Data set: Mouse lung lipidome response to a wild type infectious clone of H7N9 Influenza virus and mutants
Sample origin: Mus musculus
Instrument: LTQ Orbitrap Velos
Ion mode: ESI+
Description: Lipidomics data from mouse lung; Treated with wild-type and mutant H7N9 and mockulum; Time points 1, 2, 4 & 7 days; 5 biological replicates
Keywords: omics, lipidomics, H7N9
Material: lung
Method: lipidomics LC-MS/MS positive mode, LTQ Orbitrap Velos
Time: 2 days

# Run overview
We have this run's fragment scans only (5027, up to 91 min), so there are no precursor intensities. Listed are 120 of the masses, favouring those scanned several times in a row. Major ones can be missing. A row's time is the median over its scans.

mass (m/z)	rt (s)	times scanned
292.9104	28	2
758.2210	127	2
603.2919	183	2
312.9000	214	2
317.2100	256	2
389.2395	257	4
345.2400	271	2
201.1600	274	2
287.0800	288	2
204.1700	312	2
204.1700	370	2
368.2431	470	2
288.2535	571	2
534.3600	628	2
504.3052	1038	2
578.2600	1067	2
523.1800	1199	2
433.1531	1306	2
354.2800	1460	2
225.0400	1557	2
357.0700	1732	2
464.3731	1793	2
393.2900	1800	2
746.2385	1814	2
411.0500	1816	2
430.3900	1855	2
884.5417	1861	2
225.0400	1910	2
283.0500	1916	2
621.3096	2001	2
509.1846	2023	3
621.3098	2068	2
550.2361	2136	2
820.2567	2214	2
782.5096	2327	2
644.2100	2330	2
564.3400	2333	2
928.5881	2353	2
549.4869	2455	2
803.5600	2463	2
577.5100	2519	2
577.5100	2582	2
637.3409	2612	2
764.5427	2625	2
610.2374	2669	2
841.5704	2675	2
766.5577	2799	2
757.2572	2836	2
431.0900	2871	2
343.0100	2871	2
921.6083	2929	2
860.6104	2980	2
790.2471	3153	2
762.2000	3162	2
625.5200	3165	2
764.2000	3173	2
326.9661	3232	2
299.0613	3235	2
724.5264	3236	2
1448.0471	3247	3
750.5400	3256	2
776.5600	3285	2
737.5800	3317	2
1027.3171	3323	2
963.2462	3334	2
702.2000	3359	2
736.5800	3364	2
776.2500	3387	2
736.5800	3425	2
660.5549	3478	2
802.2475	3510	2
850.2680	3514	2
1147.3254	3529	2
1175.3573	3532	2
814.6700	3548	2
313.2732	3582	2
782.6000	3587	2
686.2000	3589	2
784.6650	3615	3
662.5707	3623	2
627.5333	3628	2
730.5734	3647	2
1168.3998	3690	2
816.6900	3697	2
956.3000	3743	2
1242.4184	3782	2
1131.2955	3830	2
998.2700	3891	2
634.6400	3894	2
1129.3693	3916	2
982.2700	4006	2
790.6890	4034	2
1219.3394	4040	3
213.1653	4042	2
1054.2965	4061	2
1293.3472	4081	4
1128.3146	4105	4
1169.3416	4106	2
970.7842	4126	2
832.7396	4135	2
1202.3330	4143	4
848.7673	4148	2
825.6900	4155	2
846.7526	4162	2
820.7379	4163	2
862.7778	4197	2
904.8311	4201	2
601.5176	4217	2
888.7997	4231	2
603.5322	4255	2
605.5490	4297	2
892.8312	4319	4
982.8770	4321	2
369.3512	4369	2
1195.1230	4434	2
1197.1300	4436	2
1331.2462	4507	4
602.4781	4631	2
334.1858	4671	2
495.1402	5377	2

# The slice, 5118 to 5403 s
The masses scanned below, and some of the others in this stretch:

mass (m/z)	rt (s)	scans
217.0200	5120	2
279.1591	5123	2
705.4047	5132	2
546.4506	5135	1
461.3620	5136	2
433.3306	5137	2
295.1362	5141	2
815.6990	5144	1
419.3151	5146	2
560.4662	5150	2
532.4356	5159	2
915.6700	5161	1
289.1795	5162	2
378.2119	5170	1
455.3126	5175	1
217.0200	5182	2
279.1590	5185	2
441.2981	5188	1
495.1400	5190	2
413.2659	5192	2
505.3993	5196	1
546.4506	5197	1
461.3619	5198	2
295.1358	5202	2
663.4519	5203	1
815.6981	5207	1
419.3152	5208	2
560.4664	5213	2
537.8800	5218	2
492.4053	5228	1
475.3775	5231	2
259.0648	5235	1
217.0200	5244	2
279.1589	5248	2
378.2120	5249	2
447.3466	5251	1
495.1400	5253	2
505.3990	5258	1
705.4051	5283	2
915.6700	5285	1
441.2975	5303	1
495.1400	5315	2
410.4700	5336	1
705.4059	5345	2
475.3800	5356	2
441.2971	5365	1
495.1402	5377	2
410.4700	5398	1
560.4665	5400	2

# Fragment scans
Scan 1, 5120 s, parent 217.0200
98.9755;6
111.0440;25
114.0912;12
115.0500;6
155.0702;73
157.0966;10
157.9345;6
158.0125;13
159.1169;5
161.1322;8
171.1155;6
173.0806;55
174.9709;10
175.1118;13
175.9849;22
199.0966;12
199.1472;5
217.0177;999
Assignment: Not annotated.

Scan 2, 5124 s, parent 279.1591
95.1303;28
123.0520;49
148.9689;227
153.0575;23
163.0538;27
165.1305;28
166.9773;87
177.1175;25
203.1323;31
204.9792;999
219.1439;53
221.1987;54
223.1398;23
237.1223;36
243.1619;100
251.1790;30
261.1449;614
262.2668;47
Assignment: Ion formula C16H23O4+; adduct and structure open. A better scan would help confirm this. Much of the strong signal is not assigned to this ion.

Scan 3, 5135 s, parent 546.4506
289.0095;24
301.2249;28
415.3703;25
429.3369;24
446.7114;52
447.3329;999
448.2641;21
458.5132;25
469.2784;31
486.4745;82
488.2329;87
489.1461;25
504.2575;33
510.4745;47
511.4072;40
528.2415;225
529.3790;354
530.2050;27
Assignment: Best ion formula, uncertain: C34H60NO4+. (p = 0.52).
Peak assignments:
447.3329 C27H45NO4+•

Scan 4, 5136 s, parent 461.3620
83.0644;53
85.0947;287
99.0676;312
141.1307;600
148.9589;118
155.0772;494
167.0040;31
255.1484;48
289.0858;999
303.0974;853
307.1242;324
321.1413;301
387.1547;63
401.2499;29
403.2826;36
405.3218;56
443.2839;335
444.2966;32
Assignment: Ion formula C29H49O4+; adduct and structure open. A better scan would help confirm this. Much of the strong signal is not assigned to this ion.

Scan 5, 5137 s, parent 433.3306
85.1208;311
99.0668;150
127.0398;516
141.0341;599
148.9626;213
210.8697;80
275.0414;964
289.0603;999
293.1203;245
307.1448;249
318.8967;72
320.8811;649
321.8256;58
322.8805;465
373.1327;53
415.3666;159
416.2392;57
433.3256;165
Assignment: Best ion formula, uncertain: C27H45O4+. Much of the strong signal is not assigned to this ion.

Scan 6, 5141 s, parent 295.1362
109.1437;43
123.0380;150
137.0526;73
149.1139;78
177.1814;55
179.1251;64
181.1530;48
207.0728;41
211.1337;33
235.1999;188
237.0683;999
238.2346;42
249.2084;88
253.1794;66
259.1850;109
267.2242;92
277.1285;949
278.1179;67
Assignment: Likely siloxane background ion. A better scan would help confirm this. (p = 0.93)

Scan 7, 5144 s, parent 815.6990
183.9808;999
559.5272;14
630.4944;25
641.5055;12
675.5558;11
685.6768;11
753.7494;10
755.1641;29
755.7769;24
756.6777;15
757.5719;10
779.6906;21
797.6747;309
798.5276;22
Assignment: Best ion formula, uncertain: C47H96N2O6P+. A better scan would help confirm this.

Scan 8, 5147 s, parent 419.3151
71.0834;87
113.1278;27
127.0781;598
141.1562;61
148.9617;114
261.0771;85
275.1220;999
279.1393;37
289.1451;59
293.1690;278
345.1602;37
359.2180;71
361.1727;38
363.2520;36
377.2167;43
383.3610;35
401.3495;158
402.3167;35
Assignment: Best ion formula, uncertain: C26H43O4+. Much of the strong signal is not assigned to this ion.

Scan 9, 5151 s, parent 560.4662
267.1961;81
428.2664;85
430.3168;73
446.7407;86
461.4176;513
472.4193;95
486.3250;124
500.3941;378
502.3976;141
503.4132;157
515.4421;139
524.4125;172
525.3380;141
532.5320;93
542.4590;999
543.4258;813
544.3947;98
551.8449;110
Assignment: Best ion formula, uncertain: C35H62NO4+.

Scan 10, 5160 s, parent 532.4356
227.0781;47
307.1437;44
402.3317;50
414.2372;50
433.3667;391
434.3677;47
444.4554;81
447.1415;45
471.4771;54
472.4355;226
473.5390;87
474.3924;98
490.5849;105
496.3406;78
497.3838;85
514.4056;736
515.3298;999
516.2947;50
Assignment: Best ion formula, uncertain: C33H58NO4+. A better scan would help confirm this.

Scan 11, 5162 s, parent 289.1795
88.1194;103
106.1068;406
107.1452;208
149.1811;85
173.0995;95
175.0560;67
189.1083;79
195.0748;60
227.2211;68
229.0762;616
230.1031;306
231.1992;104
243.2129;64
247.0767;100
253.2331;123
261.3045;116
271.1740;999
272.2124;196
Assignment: Best ion formula, uncertain: C18H25O3+. Much of the strong signal is not assigned to this ion.

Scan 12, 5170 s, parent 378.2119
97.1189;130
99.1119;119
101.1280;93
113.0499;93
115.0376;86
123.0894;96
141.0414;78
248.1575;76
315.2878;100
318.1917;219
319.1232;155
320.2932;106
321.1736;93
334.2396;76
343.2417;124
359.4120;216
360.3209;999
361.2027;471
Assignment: Neutral losses: C2H4O2 to 318.1917.

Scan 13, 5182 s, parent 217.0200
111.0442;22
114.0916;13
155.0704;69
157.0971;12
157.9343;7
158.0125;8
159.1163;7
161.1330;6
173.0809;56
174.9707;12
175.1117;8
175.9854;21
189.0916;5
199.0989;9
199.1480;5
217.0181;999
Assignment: No annotation.

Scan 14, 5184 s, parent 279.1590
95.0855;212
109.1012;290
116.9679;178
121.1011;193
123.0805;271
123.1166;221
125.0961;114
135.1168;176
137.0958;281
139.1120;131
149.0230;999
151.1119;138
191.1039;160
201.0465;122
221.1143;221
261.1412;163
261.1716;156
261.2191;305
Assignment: [M+H]+ of C16H22O4; a weak lead is Dibutyl phthalate, CCCCOC(=O)c1ccccc1C(=O)OCCCC or something close to it. (p = 0.52). Class: Benzene and substituted derivatives.
Peak assignments:
151.1119 C10H15O+
149.0230 C8H5O3+
139.1120 C9H15O+
137.0958 C9H13O+
135.1168 C10H15+
125.0961 C8H13O+
123.1166 C9H15+
123.0805 C8H11O+
121.1011 C9H13+
109.1012 C8H13+
95.0855 C7H11+
Chance of each structure for C16H22O4 [M+H]+:
Dibutyl phthalate, CCCCOC(=O)c1ccccc1C(=O)OCCCC: 0.11
Octyl hydrogen phthalate, CCCCCCCCOC(=O)c1ccccc1C(=O)O: 0.04
2-Methyl butyl propyl phthalate, CCCOC(=O)c1ccccc1C(=O)OCC(C)CC: 0.03
none of these: 0.82

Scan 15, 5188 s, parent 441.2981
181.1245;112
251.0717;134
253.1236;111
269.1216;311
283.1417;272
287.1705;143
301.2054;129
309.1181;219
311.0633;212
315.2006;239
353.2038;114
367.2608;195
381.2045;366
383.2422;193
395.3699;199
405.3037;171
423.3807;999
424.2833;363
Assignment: Best ion formula, uncertain: C26H42NaO4+. Another ion of the same compound would help confirm this.

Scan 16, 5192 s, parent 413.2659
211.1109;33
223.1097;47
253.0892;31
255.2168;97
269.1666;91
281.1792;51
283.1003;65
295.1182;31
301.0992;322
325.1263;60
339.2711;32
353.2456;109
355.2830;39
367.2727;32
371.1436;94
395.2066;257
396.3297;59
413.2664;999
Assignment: Best ion formula, uncertain: C24H38NaO4+.

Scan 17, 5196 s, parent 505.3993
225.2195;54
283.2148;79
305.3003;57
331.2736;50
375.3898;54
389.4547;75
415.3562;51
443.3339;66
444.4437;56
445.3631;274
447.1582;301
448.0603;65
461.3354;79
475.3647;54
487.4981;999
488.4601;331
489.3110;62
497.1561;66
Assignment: Best ion formula, uncertain: C30H53N2O4+. A better scan would help confirm this. Much of the strong signal is not assigned to this ion.

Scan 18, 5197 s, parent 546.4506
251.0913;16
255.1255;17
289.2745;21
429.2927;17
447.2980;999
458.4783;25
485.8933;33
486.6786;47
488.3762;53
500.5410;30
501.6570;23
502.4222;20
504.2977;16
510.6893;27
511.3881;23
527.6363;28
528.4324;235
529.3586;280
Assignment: Best ion formula, uncertain: C34H60NO4+. A better scan would help confirm this. Much of the strong signal is not assigned to this ion.

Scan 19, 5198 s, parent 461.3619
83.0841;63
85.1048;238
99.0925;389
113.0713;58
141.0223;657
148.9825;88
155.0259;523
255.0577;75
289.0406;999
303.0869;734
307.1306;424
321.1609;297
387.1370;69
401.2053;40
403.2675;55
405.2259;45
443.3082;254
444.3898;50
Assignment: Ion formula C29H49O4+; adduct and structure open. A better scan would help confirm this. Much of the strong signal is not assigned to this ion.

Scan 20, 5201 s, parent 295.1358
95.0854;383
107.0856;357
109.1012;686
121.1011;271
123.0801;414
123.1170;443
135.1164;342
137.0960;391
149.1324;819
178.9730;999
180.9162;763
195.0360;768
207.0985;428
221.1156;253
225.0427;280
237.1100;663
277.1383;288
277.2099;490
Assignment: Likely siloxane background ion. A better scan would help confirm this. (p = 0.93)

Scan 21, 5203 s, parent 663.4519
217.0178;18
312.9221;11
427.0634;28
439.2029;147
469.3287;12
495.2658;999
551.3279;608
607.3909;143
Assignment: [M+H]+ of C42H63O4P, probably Tris(2,4-di-tert-butylphenyl)phosphate, CC(C)(C)c1ccc(OP(=O)(Oc2ccc(C(C)(C)C)cc2C(C)(C)C)Oc2ccc(C(C)(C)C)cc2C(C)(C)C)c(C(C)(C)C)c1. (p = 0.80). Class: Organic phosphoric acids and derivatives.
Peak assignments:
607.3909 C38H56O4P+
551.3279 C34H48O4P+
495.2658 C30H40O4P+
439.2029 C26H32O4P+
Chance of each structure for C42H63O4P [M+H]+:
Tris(2,4-di-tert-butylphenyl)phosphate, CC(C)(C)c1ccc(OP(=O)(Oc2ccc(C(C)(C)C)cc2C(C)(C)C)Oc2ccc(C(C)(C)C)cc2C(C)(C)C)c(C(C)(C)C)c1: 0.80
tris(3,5-ditert-butylphenyl) phosphate, CC(C)(C)c1cc(OP(=O)(Oc2cc(C(C)(C)C)cc(C(C)(C)C)c2)Oc2cc(C(C)(C)C)cc(C(C)(C)C)c2)cc(C(C)(C)C)c1: 0.04
none of these: 0.16

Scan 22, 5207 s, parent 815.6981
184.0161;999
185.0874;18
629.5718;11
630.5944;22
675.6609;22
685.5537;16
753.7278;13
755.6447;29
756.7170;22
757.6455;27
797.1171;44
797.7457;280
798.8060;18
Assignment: Probably SM 42:1;O2, C47H95N2O6P, as [M+H]+. (p = 0.71).
Peak assignments:
184.0161 C7H7NO3P+

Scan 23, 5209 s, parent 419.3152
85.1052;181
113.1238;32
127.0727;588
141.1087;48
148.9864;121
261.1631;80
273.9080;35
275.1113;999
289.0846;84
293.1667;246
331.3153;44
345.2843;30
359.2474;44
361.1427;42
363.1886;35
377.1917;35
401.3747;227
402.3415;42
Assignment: Best ion formula, uncertain: C26H43O4+. A better scan would help confirm this. Much of the strong signal is not assigned to this ion.

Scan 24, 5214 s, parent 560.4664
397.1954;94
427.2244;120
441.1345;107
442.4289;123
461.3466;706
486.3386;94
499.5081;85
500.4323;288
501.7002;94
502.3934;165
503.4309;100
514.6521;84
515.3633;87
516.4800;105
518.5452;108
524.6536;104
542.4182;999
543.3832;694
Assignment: Ion formula C35H62NO4+; adduct and structure open. A better scan would help confirm this.

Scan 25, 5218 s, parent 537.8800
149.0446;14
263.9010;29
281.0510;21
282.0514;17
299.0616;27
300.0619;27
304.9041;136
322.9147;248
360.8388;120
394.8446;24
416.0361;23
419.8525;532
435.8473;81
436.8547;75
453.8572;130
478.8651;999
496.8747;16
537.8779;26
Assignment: Likely inorganic or metal-containing ion. (p = 0.80)

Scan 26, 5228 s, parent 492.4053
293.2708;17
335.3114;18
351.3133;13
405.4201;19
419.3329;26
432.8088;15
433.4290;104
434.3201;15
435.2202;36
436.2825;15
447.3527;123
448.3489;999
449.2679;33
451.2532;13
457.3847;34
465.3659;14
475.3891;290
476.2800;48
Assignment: Best ion formula, uncertain: C30H54NO4+. A better scan would help confirm this. Much of the strong signal is not assigned to this ion.

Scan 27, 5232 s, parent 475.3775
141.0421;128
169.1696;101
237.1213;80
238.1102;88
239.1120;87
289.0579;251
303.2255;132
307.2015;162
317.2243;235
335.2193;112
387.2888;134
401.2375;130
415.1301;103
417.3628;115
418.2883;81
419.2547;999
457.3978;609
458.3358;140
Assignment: Best ion formula, uncertain: C30H51O4+. Another ion of the same compound would help confirm this. Much of the strong signal is not assigned to this ion.

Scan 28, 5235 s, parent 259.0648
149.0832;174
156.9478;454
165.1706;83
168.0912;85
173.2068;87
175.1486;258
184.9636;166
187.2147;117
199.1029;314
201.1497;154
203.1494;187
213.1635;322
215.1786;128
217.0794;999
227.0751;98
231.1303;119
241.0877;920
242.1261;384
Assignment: Unknown.

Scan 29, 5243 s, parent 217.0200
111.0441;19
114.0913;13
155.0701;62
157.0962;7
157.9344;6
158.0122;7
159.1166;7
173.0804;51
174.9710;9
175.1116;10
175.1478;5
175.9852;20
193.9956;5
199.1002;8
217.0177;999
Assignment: No annotation.

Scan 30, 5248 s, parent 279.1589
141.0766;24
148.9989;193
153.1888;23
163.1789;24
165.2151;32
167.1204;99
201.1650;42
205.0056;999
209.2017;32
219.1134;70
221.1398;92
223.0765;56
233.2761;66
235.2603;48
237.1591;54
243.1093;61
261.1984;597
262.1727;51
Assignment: Ion formula C16H23O4+; adduct and structure open. A better scan would help confirm this. Much of the strong signal is not assigned to this ion.

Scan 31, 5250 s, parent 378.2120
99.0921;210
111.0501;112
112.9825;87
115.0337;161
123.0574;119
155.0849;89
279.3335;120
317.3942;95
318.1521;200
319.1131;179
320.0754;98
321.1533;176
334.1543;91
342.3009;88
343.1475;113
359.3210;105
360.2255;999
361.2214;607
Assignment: By mass alone: 155.0849 C12H11+, 99.0921 C5H11N2+.

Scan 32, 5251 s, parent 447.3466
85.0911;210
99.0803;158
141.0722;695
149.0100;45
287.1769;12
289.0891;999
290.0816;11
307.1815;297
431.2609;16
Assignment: Best ion formula, uncertain: C28H47O4+. A better scan would help confirm this. Much of the strong signal is not assigned to this ion.

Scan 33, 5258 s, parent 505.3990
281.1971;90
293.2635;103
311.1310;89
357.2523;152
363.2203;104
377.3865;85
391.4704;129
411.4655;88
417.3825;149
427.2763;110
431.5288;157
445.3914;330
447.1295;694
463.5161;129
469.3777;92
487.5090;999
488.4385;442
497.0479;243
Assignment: Best ion formula, uncertain: C30H53N2O4+. A better scan would help confirm this. Much of the strong signal is not assigned to this ion.

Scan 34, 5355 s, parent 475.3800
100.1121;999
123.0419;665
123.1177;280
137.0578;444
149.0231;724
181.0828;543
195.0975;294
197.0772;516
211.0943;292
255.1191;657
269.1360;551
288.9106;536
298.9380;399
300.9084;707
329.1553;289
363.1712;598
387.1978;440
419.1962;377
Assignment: By mass alone: 100.1121 C6H14N+.

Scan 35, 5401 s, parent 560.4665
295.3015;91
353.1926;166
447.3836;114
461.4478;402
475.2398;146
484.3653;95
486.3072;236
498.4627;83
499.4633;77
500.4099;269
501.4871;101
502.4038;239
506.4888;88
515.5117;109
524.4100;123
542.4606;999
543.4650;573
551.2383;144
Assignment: Best ion formula, uncertain: C35H62NO4+.

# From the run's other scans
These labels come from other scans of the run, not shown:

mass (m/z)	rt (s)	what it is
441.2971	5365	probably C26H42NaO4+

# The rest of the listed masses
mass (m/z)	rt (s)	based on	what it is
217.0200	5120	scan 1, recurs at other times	unknown (perhaps background, or a peak's tail)
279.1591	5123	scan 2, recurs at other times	probably C16H23O4+ (the spectrum may be mixed) (perhaps background, or a peak's tail)
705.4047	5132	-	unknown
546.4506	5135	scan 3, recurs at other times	tentatively C34H60NO4+ (perhaps background, or a peak's tail)
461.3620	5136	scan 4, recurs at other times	probably C29H49O4+ (the spectrum may be mixed) (perhaps background, or a peak's tail)
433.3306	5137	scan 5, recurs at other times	tentatively C27H45O4+ (the spectrum may be mixed) (perhaps background, or a peak's tail)
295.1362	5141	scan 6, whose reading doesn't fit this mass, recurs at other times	unknown (perhaps background, or a peak's tail)
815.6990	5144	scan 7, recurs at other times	tentatively C47H96N2O6P+ (perhaps background, or a peak's tail)
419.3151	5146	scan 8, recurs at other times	tentatively C26H43O4+ (the spectrum may be mixed) (perhaps background, or a peak's tail)
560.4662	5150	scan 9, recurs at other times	tentatively C35H62NO4+ (perhaps background, or a peak's tail)
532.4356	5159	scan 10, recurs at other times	tentatively C33H58NO4+ (perhaps background, or a peak's tail)
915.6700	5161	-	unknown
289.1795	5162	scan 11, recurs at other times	tentatively C18H25O3+ (the spectrum may be mixed) (perhaps background, or a peak's tail)
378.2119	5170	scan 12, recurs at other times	unknown (perhaps background, or a peak's tail)
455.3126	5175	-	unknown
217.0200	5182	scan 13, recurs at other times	unknown (perhaps background, or a peak's tail)
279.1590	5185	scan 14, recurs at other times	tentatively Dibutyl phthalate or an isomer, C16H22O4 [M+H]+, usually a lab contaminant (perhaps background, or a peak's tail)
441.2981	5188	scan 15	tentatively C26H42NaO4+
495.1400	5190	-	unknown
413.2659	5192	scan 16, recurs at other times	tentatively C24H38NaO4+ (perhaps background, or a peak's tail)
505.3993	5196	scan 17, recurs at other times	tentatively C30H53N2O4+ (the spectrum may be mixed) (perhaps background, or a peak's tail)
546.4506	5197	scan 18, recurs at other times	tentatively C34H60NO4+ (the spectrum may be mixed) (perhaps background, or a peak's tail)
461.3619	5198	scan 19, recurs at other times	probably C29H49O4+ (the spectrum may be mixed) (perhaps background, or a peak's tail)
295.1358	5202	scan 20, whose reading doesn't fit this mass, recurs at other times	unknown (perhaps background, or a peak's tail)
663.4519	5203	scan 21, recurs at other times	likely Tris(2,4-di-tert-butylphenyl)phosphate, C42H63O4P [M+H]+, usually a lab contaminant (perhaps background, or a peak's tail)
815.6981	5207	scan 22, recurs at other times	likely SM 42:1;O2, C47H95N2O6P [M+H]+ (perhaps background, or a peak's tail)
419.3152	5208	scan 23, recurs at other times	tentatively C26H43O4+ (the spectrum may be mixed) (perhaps background, or a peak's tail)
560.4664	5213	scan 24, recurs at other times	probably C35H62NO4+ (perhaps background, or a peak's tail)
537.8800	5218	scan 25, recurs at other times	probably an inorganic or metal-containing ion (perhaps background, or a peak's tail)
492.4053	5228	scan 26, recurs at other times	tentatively C30H54NO4+ (the spectrum may be mixed) (perhaps background, or a peak's tail)
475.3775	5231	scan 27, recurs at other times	tentatively C30H51O4+ (the spectrum may be mixed) (perhaps background, or a peak's tail)
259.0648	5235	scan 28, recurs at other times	unknown (perhaps background, or a peak's tail)
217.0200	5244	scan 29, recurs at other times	unknown (perhaps background, or a peak's tail)
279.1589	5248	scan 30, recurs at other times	probably C16H23O4+ (the spectrum may be mixed) (perhaps background, or a peak's tail)
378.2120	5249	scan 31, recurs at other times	unknown (perhaps background, or a peak's tail)
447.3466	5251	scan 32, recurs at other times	tentatively C28H47O4+ (the spectrum may be mixed) (perhaps background, or a peak's tail)
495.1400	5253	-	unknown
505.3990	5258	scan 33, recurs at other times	tentatively C30H53N2O4+ (the spectrum may be mixed) (perhaps background, or a peak's tail)
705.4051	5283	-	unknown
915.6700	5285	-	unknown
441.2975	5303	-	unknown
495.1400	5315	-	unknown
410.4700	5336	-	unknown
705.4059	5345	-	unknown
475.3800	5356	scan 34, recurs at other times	unknown (perhaps background, or a peak's tail)
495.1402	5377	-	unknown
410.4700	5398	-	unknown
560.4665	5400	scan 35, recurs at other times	tentatively C35H62NO4+ (perhaps background, or a peak's tail)